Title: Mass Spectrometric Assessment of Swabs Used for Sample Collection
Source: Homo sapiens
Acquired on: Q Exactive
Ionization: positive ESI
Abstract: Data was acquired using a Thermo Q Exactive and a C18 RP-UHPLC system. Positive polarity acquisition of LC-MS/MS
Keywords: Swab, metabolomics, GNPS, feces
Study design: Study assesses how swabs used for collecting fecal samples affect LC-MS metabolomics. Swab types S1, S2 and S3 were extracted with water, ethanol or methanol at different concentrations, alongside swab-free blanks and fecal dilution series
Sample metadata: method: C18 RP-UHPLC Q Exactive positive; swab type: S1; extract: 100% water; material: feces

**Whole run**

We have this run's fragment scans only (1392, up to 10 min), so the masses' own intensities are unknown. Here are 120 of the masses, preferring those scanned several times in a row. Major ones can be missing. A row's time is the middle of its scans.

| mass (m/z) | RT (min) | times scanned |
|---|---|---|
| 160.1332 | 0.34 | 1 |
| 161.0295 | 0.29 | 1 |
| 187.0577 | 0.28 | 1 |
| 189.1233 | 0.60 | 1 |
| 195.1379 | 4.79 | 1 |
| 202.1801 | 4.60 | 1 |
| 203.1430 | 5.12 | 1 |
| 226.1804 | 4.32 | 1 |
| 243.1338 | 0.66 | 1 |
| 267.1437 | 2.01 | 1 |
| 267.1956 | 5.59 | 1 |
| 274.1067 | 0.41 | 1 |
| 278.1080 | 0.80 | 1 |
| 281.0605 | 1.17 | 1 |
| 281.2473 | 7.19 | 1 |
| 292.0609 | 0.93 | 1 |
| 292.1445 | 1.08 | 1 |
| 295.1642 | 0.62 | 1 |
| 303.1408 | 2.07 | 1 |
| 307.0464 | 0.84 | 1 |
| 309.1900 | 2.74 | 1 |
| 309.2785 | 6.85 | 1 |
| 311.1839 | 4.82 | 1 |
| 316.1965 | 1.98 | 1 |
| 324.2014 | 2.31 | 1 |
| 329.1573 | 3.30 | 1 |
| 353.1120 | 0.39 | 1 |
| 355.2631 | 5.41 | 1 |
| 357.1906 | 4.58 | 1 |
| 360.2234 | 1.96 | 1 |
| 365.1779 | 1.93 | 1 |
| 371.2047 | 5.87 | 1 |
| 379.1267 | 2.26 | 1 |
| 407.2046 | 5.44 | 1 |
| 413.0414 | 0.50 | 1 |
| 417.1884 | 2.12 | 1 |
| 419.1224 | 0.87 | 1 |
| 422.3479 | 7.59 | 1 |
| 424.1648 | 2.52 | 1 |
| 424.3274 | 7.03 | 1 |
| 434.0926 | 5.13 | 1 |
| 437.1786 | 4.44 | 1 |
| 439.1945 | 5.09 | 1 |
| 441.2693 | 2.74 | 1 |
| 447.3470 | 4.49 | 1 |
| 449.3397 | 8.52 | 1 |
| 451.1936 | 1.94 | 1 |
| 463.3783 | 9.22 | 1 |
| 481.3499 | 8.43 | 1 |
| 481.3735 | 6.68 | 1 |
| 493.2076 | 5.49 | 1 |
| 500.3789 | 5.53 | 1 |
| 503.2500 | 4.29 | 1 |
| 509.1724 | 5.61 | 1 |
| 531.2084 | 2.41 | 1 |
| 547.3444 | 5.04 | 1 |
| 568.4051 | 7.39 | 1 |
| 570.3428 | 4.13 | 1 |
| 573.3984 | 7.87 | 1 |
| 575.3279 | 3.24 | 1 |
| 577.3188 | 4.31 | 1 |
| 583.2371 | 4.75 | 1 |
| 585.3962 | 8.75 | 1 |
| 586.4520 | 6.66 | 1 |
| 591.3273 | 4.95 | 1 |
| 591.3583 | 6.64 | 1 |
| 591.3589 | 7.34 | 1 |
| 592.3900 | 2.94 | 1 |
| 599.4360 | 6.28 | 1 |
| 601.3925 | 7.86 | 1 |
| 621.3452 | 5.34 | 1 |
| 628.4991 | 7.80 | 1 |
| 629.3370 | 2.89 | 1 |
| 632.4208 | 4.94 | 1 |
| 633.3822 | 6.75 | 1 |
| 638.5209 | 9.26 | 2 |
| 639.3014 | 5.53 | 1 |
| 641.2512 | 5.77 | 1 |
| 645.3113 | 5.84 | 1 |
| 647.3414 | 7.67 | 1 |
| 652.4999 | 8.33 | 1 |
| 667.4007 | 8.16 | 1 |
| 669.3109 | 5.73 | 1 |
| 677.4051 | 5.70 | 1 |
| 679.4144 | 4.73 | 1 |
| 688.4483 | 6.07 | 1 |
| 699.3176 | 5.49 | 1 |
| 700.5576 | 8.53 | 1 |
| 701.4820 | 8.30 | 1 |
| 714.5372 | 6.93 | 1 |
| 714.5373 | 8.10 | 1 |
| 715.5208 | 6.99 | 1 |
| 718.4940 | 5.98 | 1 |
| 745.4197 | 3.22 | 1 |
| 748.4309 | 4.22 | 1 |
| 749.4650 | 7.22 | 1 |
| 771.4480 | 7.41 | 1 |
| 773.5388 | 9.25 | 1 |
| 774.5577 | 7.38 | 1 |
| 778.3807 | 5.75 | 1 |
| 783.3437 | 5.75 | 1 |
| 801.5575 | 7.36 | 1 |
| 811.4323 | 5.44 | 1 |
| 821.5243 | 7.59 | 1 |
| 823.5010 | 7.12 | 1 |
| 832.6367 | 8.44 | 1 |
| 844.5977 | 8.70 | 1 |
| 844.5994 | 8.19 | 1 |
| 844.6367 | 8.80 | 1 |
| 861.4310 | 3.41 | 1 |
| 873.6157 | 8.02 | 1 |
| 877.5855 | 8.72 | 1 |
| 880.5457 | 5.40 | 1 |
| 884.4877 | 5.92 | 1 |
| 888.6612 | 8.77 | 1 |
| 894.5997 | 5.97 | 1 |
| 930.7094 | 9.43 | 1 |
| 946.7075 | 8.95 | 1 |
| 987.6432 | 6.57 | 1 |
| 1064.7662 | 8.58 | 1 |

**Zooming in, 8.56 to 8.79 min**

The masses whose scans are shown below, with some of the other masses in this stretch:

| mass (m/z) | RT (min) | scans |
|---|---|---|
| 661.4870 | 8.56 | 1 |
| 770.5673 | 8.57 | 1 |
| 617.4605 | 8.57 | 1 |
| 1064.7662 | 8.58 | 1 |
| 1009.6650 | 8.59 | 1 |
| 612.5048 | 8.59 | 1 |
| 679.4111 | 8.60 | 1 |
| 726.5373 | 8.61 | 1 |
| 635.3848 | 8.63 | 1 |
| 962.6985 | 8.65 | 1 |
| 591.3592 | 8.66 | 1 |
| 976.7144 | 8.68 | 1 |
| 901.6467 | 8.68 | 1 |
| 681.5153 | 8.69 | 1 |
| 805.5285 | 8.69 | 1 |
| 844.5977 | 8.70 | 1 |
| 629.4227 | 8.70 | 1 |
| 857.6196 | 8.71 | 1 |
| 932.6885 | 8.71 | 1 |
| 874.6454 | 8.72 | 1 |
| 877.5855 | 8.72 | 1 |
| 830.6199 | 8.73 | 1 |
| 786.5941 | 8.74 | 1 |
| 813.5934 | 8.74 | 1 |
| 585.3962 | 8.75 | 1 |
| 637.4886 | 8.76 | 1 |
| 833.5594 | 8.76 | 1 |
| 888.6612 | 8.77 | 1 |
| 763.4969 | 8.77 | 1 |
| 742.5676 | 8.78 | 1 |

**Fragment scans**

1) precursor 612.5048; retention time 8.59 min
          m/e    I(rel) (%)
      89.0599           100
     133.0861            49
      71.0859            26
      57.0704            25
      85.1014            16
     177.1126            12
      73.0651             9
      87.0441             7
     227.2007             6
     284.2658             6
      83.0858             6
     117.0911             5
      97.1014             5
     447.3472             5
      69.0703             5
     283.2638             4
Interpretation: [M+NH4]+ of C32H66O9; a weak lead is CCCCCCCCCCCCOCCOCCOCCOCCOCCOCCOCCOCCOCCCC or something close to it. Estimated probability 0.64. Class: Organooxygen compounds.
Assigned peaks:
  283.2638 = C18H35O2+
  227.2007 = C14H27O2+
  117.0911 = C6H13O2+
  97.1014 = C7H13+
  87.0441 = C4H7O2+
  85.1014 = C6H13+
  83.0858 = C6H11+
  73.0651 = C4H9O+
  71.0859 = C5H11+
  69.0703 = C5H9+
  57.0704 = C4H9+

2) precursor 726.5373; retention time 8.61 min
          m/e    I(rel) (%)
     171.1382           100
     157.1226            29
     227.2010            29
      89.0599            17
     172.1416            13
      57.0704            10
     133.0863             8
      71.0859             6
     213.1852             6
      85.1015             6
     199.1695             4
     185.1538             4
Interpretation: By mass alone: 171.1382 C10H19O2+, 157.1226 C9H17O2+, 89.0599 C4H9O2+, 85.1015 C6H13+, 71.0859 C5H11+, 57.0704 C4H9+.

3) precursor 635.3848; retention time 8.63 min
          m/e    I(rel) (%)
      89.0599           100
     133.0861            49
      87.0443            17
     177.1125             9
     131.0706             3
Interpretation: Likely HO-PEG14-OH, OCCOCCOCCOCCOCCOCCOCCOCCOCCOCCOCCOCCOCCOCCO or a close isomer (C28H58O15, [M+H]+). Estimated probability 0.81. Class: Organooxygen compounds.
Assigned peaks:
  89.0599 = C4H9O2+
  87.0443 = C4H7O2+
Ranked candidates for C28H58O15 [M+H]+:
  HO-PEG14-OH, OCCOCCOCCOCCOCCOCCOCCOCCOCCOCCOCCOCCOCCOCCO (0.42)
  none of these (0.58)

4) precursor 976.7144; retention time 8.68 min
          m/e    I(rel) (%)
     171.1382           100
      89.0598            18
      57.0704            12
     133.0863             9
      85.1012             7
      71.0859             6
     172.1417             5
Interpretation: By mass alone: 171.1382 C10H19O2+, 89.0598 C4H9O2+, 85.1012 C6H13+, 71.0859 C5H11+, 57.0704 C4H9+.

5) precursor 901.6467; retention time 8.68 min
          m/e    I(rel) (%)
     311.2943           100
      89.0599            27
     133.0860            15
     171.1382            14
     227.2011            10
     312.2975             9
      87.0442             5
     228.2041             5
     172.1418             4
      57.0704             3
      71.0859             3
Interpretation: Tentative composition C46H93O16+. Estimated probability 0.62.
Assigned peaks:
  311.2943 = C20H39O2+
  227.2011 = C14H27O2+
  171.1382 = C10H19O2+
  89.0599 = C4H9O2+
  87.0442 = C4H7O2+
Ranked candidates for C46H92O16 [M+H]+:
  CCCCCCCCCCCCCCCCCC(=O)OCCOCCOCCOCCOCCOCCOCCOCCOCCOCCOCCOCCOCCOCCO (0.49)
  none of these (0.51)

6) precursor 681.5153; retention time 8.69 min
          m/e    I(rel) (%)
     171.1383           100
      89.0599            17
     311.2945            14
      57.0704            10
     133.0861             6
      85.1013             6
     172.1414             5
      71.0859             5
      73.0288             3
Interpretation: [M+H]+ of C36H72O11; a weak lead is CCCCCCCCCCCCCCCCCC(=O)OCCOCCOCCOCCOCCOCCOCCOCCOCCO or something close to it. A better scan would help confirm this. Estimated probability 0.58.
Assigned peaks:
  311.2945 = C20H39O2+
  171.1383 = C10H19O2+
  89.0599 = C4H9O2+
  85.1013 = C6H13+
  71.0859 = C5H11+
  57.0704 = C4H9+

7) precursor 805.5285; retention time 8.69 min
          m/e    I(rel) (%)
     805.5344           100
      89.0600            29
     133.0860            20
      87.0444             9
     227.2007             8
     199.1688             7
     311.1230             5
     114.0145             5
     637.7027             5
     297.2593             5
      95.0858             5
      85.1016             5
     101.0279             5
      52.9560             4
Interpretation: By mass alone: 95.0858 C7H11+, 89.0600 C4H9O2+, 87.0444 C4H7O2+, 85.1016 C6H13+.

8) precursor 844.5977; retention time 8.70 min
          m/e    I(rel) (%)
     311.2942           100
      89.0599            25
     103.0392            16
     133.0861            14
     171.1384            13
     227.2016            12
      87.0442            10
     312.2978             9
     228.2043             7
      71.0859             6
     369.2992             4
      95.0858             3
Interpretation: [M+NH4]+ of C42H82O15; a weak lead is CCCCCCCCCCCCCCCCCC(=O)OCCOCCOCCOCCOCCOCCOCCOCCOCCOCCOCCOCC(=O)O or something close to it. Estimated probability 0.67. Class: Carboxylic acids and derivatives.
Assigned peaks:
  311.2942 = C20H39O2+
  227.2016 = C14H27O2+
  171.1384 = C10H19O2+
  103.0392 = C4H7O3+
  89.0599 = C4H9O2+
  87.0442 = C4H7O2+
  71.0859 = C5H11+

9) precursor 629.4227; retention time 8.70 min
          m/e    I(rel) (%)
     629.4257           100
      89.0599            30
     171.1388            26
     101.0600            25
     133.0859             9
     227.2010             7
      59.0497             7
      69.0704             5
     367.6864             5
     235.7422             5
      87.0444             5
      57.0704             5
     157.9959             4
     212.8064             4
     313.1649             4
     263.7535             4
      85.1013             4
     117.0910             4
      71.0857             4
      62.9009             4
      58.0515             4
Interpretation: Likely formula C32H62O10 ([M+Na]+, ion C32H62NaO10+). Estimated probability 0.85. Class: Carboxylic acids and derivatives. A better scan would help confirm this.
Assigned peaks:
  629.4257 = precursor
  313.1649 = C16H25O6+
  227.2010 = C14H27O2+
  171.1388 = C10H19O2+
  117.0910 = C6H13O2+
  101.0600 = C5H9O2+
  89.0599 = C4H9O2+
  87.0444 = C4H7O2+
  85.1013 = C6H13+
  71.0857 = C5H11+
  69.0704 = C5H9+
  59.0497 = C3H7O+
  57.0704 = C4H9+
Ranked candidates for C32H62O10 [M+Na]+:
  CCCCCCCCCCCCCCCCCC(=O)OCCOCCOCCOCCOCCOCCOCC(=O)O (0.41)
  none of these (0.59)

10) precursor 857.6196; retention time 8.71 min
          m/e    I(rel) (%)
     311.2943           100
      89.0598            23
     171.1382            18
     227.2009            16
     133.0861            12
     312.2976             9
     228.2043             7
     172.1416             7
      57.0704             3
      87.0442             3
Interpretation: Tentative composition C44H89O15+. Estimated probability 0.73.
Assigned peaks:
  311.2943 = C20H39O2+
  227.2009 = C14H27O2+
  171.1382 = C10H19O2+
  89.0598 = C4H9O2+

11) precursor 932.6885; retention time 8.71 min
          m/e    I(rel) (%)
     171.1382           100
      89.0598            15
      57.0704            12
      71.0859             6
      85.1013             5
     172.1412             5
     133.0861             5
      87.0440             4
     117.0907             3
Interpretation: By mass alone: 171.1382 C10H19O2+, 89.0598 C4H9O2+, 85.1013 C6H13+, 71.0859 C5H11+, 57.0704 C4H9+.

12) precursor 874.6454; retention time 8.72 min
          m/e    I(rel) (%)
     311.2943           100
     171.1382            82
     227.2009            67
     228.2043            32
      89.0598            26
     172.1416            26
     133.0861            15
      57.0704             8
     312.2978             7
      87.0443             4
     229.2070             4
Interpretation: Likely formula C44H88O15 ([M+NH4]+, ion C44H92NO15+). A better scan would help confirm this. Estimated probability 0.82.
Assigned peaks:
  311.2943 = C20H39O2+
  227.2009 = C14H27O2+
  171.1382 = C10H19O2+
  89.0598 = C4H9O2+
  87.0443 = C4H7O2+
  57.0704 = C4H9+
Ranked candidates for C44H88O15 [M+NH4]+:
  CCCCCCCCCCCCCCCCCC(=O)OCCOCCOCCOCCOCCOCCOCCOCCOCCOCCOCCOCCOCCO (in silico) (0.17)
  none of these (0.83)

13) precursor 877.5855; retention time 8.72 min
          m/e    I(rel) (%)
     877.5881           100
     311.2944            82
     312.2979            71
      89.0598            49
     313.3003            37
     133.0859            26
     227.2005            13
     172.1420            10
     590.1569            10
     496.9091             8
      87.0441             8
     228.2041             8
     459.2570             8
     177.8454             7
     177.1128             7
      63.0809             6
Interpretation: [M+Na]+ of C44H86O15; a weak lead is CCCCCCCCCCCC(=O)OCCOCCOCCOCCOCCOCCOCCOCCOCCOCCOCCOCCOC(=O)CCCCCCC or something close to it. Another ion of the same compound would help confirm this. Estimated probability 0.69.
Assigned peaks:
  877.5881 = precursor
  459.2570 = C21H40NaO9+
  311.2944 = C20H39O2+
  227.2005 = C14H27O2+
  89.0598 = C4H9O2+
  87.0441 = C4H7O2+

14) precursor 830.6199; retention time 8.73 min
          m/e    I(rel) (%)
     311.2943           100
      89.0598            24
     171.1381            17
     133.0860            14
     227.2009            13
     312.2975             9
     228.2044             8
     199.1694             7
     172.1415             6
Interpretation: Likely formula C42H84O14 ([M+NH4]+, ion C42H88NO14+). Estimated probability 0.94. Class: Fatty Acyls.
Assigned peaks:
  311.2943 = C20H39O2+
  227.2009 = C14H27O2+
  199.1694 = C12H23O2+
  171.1381 = C10H19O2+
  89.0598 = C4H9O2+
Ranked candidates for C42H84O14 [M+NH4]+:
  CCCCCCCCCCCCCCCCCC(=O)OCCOCCOCCOCCOCCOCCOCCOCCOCCOCCOCCOCCO (0.49)
  CC(CCC(C(=O)OCCOCCOCCOCCOCCOCCOCCOCCOCCOCCOCCOCCO)C(C)CC(C)(C)C)CC(C)(C)C (0.03)
  none of these (0.48)

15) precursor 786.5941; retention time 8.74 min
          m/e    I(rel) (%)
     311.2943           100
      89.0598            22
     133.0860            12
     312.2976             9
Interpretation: [M+NH4]+ of C40H80O13; a weak lead is CCCCCCCCCCCCCCCCCC(=O)OCCOCCOCCOCCOCCOCCOCCOCCOCCOCCOCCO or something close to it. Estimated probability 0.68. Class: Fatty Acyls.
Assigned peaks:
  311.2943 = C20H39O2+
  89.0598 = C4H9O2+

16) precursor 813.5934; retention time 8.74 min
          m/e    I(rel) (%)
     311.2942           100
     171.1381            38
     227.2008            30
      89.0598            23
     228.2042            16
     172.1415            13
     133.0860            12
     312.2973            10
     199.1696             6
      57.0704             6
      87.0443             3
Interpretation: Comes out with scan 14, and together they fit one molecule, C42H84O14, as [M+NH4]+ there and [M+H]+ here. [M+H]+ of C42H84O14; a weak lead is CCCCCCCCCCCCCCCCCC(=O)OCCOCCOCCOCCOCCOCCOCCOCCOCCOCCOCCOCCO or something close to it. Estimated probability 0.60. Class: Fatty Acyls.
Assigned peaks:
  311.2942 = C20H39O2+
  227.2008 = C14H27O2+
  199.1696 = C12H23O2+
  171.1381 = C10H19O2+
  89.0598 = C4H9O2+
  57.0704 = C4H9+

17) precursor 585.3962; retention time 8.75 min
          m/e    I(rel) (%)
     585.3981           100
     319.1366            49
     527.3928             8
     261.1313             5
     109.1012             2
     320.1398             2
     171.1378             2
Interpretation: [M+Na]+ of C30H58O9; a weak lead is CCCCCCCCCCCCCCCCCC(=O)OCCOCCOCCOCCOCCOCC(=O)O or something close to it. Estimated probability 0.70. Class: Carboxylic acids and derivatives.
Assigned peaks:
  585.3981 = precursor
  527.3928 = C28H56NaO7+ (loss of C2H2O2)
  319.1366 = C12H24NaO8+
  261.1313 = C10H22NaO6+
  109.1012 = C8H13+

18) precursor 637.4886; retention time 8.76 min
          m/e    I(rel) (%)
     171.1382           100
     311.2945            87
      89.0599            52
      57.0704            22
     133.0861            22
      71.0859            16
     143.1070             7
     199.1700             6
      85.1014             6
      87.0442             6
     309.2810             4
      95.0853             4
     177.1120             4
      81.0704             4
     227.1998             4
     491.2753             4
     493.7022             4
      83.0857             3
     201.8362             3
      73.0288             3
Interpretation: Likely formula C34H68O10 ([M+H]+, ion C34H69O10+). Estimated probability 0.95.
Assigned peaks:
  311.2945 = C20H39O2+
  199.1700 = C12H23O2+
  171.1382 = C10H19O2+
  143.1070 = C8H15O2+
  95.0853 = C7H11+
  87.0442 = C4H7O2+
  85.1014 = C6H13+
  81.0704 = C6H9+
  71.0859 = C5H11+
  57.0704 = C4H9+
Ranked candidates for C34H68O10 [M+H]+:
  CCCCCCCCCCCCCCCCCC(=O)OCCOCCOCCOCCOCCOCCOCCOCCO (0.10)
  CCCCCCCCCCOCCOCCOCCOCCOCCOCCOCCOCCOC(=O)C(CC)CCCC (0.05)
  none of these (0.85)

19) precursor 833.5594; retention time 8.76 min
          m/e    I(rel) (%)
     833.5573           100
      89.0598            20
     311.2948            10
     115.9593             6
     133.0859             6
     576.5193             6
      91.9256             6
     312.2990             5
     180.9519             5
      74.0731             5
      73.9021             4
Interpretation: [M+Na]+ of C42H82O14; a weak lead is CCCCCCCCCCCC(=O)OCCOCCOCCOCCOCCOCCOCCOCCOCCOCCOCCOC(=O)CCCCCCC or something close to it. Another ion of the same compound would help confirm this. Estimated probability 0.66.
Assigned peaks:
  833.5573 = precursor
  311.2948 = C20H39O2+
  89.0598 = C4H9O2+

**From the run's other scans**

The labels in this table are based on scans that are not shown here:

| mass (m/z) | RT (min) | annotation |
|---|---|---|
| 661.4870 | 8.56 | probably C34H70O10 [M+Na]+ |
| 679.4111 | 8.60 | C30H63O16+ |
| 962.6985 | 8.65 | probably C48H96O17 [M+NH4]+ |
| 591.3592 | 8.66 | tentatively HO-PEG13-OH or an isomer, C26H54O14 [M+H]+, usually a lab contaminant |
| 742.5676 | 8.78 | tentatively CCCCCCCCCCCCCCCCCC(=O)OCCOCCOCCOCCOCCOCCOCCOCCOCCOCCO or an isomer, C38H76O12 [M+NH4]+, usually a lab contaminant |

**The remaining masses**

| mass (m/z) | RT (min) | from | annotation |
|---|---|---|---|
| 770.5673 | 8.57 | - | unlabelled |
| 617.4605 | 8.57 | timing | probably [M+Na]+ of the molecule that gives 612.5048 (tentatively CCCCCCCCCCCCOCCOCCOCCOCCOCCOCCOCCOCCOCCCC or an isomer), usually a lab contaminant |
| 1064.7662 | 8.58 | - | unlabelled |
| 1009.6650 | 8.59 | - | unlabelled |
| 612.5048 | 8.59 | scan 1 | tentatively CCCCCCCCCCCCOCCOCCOCCOCCOCCOCCOCCOCCOCCCC or an isomer, C32H66O9 [M+NH4]+, usually a lab contaminant |
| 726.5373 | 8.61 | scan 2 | unlabelled |
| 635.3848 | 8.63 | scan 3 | likely HO-PEG14-OH or an isomer, C28H58O15 [M+H]+, usually a lab contaminant |
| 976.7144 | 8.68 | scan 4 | unlabelled |
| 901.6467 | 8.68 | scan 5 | tentatively C46H93O16+ |
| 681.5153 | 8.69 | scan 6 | tentatively CCCCCCCCCCCCCCCCCC(=O)OCCOCCOCCOCCOCCOCCOCCOCCOCCO or an isomer, C36H72O11 [M+H]+, usually a lab contaminant |
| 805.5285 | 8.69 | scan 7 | unlabelled |
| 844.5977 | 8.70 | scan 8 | tentatively CCCCCCCCCCCCCCCCCC(=O)OCCOCCOCCOCCOCCOCCOCCOCCOCCOCCOCCOCC(=O)O or an isomer, C42H82O15 [M+NH4]+, usually a lab contaminant |
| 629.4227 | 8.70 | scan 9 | probably C32H62O10 [M+Na]+ |
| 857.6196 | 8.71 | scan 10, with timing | probably [M+H]+ of the molecule that gives 874.6454 (C44H88O15) |
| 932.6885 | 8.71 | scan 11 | unlabelled |
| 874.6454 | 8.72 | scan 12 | probably C44H88O15 [M+NH4]+ |
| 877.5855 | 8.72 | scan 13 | tentatively CCCCCCCCCCCC(=O)OCCOCCOCCOCCOCCOCCOCCOCCOCCOCCOCCOCCOC(=O)CCCCCCC or an isomer, C44H86O15 [M+Na]+, usually a lab contaminant |
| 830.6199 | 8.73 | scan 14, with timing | probably [M+NH4]+ of the molecule that gives 813.5934 (C42H84O14), usually a lab contaminant |
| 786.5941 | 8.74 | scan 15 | tentatively CCCCCCCCCCCCCCCCCC(=O)OCCOCCOCCOCCOCCOCCOCCOCCOCCOCCOCCO or an isomer, C40H80O13 [M+NH4]+, usually a lab contaminant |
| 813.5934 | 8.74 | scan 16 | tentatively CCCCCCCCCCCCCCCCCC(=O)OCCOCCOCCOCCOCCOCCOCCOCCOCCOCCOCCOCCO or an isomer, C42H84O14 [M+H]+, usually a lab contaminant |
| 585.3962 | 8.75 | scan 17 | tentatively CCCCCCCCCCCCCCCCCC(=O)OCCOCCOCCOCCOCCOCC(=O)O or an isomer, C30H58O9 [M+Na]+, usually a lab contaminant |
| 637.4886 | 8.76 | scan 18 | probably C34H68O10 [M+H]+ |
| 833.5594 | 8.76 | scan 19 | tentatively CCCCCCCCCCCC(=O)OCCOCCOCCOCCOCCOCCOCCOCCOCCOCCOCCOC(=O)CCCCCCC or an isomer, C42H82O14 [M+Na]+, usually a lab contaminant |
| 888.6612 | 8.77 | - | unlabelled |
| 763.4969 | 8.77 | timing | probably [M+K]+ of the molecule that gives 742.5676 (C38H76O12), usually a lab contaminant |

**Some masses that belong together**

- At 8.59 min, 2 masses probably come from one molecule, tentatively CCCCCCCCCCCCOCCOCCOCCOCCOCCOCCOCCOCCOCCCC or an isomer (C32H66O9), usually a lab contaminant: 612.5048 [M+NH4]+ and 617.4605 [M+Na]+.
- At 8.72 min, 2 masses probably come from one molecule, C44H88O15: 874.6454 [M+NH4]+ and 857.6196 [M+H]+.
- At 8.74 min, 2 masses probably come from one molecule, tentatively CCCCCCCCCCCCCCCCCC(=O)OCCOCCOCCOCCOCCOCCOCCOCCOCCOCCOCCOCCO or an isomer (C42H84O14), usually a lab contaminant: 813.5934 [M+H]+ and 830.6199 [M+NH4]+.
- At 8.78 min, 2 masses probably come from one molecule, tentatively CCCCCCCCCCCCCCCCCC(=O)OCCOCCOCCOCCOCCOCCOCCOCCOCCOCCO or an isomer (C38H76O12), usually a lab contaminant: 742.5676 [M+NH4]+ and 763.4969 [M+K]+.